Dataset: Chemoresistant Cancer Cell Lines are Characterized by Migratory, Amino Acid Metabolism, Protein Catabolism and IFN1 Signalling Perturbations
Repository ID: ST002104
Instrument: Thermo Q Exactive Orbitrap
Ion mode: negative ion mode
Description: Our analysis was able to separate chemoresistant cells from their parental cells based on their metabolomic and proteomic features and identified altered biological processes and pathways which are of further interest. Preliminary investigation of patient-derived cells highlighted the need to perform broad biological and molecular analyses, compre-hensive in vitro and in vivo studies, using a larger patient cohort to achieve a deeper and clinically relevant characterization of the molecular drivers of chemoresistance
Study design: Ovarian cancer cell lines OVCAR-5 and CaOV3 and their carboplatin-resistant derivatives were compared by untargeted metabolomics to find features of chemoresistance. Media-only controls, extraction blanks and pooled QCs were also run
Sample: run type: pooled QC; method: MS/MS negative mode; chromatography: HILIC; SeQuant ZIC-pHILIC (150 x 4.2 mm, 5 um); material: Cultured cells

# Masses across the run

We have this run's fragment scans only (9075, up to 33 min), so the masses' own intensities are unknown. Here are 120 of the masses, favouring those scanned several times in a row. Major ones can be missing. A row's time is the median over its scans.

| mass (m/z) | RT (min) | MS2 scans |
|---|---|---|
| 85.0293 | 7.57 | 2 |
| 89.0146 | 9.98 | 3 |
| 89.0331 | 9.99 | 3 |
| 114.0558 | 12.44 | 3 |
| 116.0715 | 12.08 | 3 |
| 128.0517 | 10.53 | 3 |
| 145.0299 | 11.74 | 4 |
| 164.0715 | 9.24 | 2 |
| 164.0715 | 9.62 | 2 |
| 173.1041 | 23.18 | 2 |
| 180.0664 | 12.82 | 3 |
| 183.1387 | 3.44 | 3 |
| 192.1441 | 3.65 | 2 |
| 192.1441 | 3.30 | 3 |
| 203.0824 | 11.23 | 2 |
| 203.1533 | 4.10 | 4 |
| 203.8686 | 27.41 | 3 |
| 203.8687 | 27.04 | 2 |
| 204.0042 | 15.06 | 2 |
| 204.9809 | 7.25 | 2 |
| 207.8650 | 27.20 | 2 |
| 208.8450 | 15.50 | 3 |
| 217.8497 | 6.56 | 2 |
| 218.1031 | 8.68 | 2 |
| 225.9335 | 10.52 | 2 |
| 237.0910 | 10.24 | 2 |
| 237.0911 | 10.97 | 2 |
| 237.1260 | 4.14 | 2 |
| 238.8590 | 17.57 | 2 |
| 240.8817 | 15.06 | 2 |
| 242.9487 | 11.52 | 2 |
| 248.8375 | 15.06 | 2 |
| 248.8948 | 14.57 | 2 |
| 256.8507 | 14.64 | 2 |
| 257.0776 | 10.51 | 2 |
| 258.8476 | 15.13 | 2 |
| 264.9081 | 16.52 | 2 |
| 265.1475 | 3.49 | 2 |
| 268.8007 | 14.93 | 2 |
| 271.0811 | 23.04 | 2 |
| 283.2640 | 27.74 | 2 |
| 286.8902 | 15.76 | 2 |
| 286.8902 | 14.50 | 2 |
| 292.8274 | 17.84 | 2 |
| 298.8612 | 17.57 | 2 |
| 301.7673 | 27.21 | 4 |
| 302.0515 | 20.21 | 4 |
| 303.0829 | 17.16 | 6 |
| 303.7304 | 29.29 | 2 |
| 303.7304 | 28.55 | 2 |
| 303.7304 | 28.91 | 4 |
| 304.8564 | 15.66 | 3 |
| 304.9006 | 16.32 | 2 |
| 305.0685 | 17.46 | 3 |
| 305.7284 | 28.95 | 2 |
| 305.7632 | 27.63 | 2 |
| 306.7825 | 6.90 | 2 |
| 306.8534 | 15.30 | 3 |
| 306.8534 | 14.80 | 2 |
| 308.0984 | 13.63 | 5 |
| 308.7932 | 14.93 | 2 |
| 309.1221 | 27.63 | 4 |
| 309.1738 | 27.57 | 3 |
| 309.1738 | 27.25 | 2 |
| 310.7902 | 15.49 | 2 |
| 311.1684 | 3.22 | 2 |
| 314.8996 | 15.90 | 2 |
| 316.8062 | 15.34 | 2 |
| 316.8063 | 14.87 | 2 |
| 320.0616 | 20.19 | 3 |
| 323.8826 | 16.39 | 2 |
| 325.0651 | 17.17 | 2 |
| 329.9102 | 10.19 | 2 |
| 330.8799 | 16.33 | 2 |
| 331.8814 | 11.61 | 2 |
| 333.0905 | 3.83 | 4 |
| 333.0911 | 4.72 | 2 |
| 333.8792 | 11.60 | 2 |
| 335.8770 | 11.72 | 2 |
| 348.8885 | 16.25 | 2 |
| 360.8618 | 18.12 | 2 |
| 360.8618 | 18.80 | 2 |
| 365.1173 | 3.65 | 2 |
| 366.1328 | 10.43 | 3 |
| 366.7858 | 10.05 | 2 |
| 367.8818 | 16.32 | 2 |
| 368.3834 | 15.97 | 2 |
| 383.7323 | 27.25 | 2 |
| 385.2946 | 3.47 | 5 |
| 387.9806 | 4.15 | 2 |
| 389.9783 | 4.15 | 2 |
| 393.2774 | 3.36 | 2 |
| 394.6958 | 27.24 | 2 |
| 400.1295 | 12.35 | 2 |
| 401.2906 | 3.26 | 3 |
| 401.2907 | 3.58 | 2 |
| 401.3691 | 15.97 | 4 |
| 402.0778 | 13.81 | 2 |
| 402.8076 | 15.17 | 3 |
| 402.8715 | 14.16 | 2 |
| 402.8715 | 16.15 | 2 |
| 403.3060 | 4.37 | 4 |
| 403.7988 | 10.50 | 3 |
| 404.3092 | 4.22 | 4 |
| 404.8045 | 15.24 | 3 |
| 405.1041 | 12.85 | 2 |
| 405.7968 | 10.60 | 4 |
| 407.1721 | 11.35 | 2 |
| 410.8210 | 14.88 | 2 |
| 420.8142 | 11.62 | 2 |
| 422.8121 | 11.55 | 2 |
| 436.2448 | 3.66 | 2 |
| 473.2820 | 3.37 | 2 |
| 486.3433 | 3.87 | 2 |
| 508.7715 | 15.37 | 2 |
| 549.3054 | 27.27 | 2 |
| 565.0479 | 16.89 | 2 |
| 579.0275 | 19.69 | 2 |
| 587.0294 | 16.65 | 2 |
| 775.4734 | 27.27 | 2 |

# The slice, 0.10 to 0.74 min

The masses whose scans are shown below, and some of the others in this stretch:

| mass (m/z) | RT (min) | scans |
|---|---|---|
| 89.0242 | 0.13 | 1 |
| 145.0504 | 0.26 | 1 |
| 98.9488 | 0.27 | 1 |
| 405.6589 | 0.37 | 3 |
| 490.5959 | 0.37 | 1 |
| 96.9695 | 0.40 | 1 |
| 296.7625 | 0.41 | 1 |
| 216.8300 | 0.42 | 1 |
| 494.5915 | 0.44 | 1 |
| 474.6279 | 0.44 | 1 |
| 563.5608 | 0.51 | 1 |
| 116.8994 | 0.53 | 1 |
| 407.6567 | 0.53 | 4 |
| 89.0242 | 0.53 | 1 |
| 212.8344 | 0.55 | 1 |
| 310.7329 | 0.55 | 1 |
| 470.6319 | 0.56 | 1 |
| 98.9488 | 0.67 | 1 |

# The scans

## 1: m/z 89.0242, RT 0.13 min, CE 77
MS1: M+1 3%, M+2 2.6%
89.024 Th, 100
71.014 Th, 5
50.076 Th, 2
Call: Ion C3H5O3-, likely [M-H]- of C3H6O3; structure open.
Possible structures for C3H6O3 [M-H]- (probability): Dihydroxyacetone, O=C(CO)CO (0.16) | Lactic acid, CC(O)C(=O)O (0.12) | something else (0.72)
Peak formulas, by exact mass: 89.024: precursor | 71.014: C3H3O2- loss of H2O

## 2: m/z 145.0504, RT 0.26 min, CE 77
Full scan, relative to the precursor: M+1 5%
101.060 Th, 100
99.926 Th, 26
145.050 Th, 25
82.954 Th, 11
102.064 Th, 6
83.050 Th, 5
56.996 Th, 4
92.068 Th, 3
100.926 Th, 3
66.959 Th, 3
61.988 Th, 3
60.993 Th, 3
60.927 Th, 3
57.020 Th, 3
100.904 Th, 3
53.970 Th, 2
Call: Composition C6H9O4-; not identified further.
Peak formulas, by exact mass: 145.050: precursor | 101.060: C5H9O2- loss of CO2 | 83.050: C5H7O- loss of CH2O3

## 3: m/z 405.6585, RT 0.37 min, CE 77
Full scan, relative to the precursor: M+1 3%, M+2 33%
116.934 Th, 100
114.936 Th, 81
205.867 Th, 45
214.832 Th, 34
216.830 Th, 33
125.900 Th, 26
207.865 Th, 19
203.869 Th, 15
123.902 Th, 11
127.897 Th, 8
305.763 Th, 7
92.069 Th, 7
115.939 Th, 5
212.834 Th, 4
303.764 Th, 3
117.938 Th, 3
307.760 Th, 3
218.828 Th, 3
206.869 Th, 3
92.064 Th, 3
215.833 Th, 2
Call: Likely inorganic or metal-containing ion.

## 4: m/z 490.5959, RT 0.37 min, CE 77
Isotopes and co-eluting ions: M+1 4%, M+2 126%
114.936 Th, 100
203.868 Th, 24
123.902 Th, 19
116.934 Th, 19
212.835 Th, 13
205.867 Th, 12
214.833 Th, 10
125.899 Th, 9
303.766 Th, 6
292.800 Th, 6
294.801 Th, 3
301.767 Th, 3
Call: Likely inorganic or metal-containing ion.

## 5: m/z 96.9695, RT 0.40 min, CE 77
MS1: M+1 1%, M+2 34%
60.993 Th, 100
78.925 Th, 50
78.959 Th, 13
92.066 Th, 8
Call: Best ion formula, uncertain: CH2ClO3-.
Possible structures for CH3ClO3 [M-H]- (probability): chloromethanetriol, OC(O)(O)Cl (0.19) | something else (0.81)
Peak formulas, by exact mass: 78.959: CClO2- loss of H2O | 60.993: CHO3- loss of HCl

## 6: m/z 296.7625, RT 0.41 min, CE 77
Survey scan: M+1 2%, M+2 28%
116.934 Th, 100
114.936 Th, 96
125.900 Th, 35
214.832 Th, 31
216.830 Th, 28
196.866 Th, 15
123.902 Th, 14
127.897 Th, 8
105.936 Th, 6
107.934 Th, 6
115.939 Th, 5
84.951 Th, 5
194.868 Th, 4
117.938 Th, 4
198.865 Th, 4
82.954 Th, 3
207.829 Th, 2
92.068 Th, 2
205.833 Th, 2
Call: Likely inorganic or metal-containing ion.

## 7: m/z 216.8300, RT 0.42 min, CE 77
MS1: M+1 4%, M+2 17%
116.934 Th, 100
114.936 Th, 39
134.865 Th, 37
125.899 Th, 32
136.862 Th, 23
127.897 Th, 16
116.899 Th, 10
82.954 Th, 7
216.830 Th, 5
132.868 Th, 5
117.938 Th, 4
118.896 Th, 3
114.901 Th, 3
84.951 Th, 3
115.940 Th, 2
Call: Likely inorganic or metal-containing ion.

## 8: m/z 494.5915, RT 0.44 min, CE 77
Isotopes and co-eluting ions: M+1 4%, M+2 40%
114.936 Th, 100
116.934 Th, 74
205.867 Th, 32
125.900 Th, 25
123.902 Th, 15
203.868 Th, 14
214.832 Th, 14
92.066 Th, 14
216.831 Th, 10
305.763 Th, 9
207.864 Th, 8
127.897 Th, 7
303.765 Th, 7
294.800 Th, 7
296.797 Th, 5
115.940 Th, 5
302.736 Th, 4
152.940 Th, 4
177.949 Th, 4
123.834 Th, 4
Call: Likely inorganic or metal-containing ion.

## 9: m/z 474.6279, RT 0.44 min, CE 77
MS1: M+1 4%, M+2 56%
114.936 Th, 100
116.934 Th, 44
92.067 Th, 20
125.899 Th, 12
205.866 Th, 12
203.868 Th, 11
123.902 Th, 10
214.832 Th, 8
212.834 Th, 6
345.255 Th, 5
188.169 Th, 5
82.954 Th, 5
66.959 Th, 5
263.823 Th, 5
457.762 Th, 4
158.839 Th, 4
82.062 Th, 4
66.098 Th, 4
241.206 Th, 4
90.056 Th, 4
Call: Likely inorganic or metal-containing ion.

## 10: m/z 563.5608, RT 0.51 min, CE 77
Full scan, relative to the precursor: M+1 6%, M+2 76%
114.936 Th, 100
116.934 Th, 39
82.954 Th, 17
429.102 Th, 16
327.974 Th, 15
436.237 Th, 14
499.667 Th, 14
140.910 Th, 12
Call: Likely inorganic or metal-containing ion.

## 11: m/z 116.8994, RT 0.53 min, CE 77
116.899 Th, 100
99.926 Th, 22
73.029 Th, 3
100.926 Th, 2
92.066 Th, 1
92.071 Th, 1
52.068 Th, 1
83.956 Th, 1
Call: Likely inorganic or metal-containing ion.

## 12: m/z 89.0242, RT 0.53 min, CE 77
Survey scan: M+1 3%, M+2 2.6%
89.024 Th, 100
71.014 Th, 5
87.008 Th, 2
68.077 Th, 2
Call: [M-H]- of C3H6O3; best candidate, uncertain: Lactic acid, CC(O)C(=O)O.
Possible structures for C3H6O3 [M-H]- (probability): Lactic acid, CC(O)C(=O)O (0.55) | Dihydroxyacetone, O=C(CO)CO (0.13) | something else (0.32)
Peak formulas, by exact mass: 89.024: precursor | 71.014: C3H3O2- loss of H2O

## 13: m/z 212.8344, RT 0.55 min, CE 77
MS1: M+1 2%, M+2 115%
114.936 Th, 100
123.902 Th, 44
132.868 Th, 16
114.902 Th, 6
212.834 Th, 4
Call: Likely inorganic or metal-containing ion.

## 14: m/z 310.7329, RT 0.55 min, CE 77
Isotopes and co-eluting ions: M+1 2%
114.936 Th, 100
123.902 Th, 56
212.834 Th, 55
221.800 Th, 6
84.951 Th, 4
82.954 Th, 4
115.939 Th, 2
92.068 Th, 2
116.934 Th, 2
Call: Likely inorganic or metal-containing ion.

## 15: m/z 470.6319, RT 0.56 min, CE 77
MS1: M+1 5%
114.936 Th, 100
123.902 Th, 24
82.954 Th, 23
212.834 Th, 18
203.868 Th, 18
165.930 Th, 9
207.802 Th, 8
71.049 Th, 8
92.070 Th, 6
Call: Likely inorganic or metal-containing ion.

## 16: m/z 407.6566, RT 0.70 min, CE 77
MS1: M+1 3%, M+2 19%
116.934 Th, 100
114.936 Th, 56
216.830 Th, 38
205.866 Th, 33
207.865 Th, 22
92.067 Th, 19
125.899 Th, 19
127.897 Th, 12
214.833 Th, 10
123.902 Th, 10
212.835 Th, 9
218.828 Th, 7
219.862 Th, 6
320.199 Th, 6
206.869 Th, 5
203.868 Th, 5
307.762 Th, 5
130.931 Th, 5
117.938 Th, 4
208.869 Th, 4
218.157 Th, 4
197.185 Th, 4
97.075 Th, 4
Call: Likely inorganic or metal-containing ion.

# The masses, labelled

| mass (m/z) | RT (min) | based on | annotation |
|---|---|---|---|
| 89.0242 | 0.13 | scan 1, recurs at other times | probably C3H6O3 [M-H]- (perhaps background, or a peak's tail) |
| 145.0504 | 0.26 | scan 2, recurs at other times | C6H9O4- (perhaps background, or a peak's tail) |
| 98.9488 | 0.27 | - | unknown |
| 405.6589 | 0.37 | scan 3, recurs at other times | probably an inorganic or metal-containing ion (perhaps background, or a peak's tail) |
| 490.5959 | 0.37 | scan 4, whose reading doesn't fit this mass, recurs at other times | unknown (perhaps background, or a peak's tail) |
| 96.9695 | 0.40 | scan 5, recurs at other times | tentatively CH2ClO3- (perhaps background, or a peak's tail) |
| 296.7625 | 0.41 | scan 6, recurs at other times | probably an inorganic or metal-containing ion (perhaps background, or a peak's tail) |
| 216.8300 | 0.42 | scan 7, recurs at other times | probably an inorganic or metal-containing ion (perhaps background, or a peak's tail) |
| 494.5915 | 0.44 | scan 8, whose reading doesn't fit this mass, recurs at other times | unknown (perhaps background, or a peak's tail) |
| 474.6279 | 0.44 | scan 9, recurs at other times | probably an inorganic or metal-containing ion (perhaps background, or a peak's tail) |
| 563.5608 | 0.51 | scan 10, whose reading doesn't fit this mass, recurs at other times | unknown (perhaps background, or a peak's tail) |
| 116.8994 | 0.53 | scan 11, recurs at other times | probably an inorganic or metal-containing ion (perhaps background, or a peak's tail) |
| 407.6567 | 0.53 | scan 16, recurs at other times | probably an inorganic or metal-containing ion (perhaps background, or a peak's tail) |
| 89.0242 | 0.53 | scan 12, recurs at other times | tentatively Lactic acid, C3H6O3 [M-H]- (perhaps background, or a peak's tail) |
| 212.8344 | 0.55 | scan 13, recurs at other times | probably an inorganic or metal-containing ion (perhaps background, or a peak's tail) |
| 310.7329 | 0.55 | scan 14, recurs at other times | probably an inorganic or metal-containing ion (perhaps background, or a peak's tail) |
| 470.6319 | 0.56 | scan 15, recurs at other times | probably an inorganic or metal-containing ion (perhaps background, or a peak's tail) |
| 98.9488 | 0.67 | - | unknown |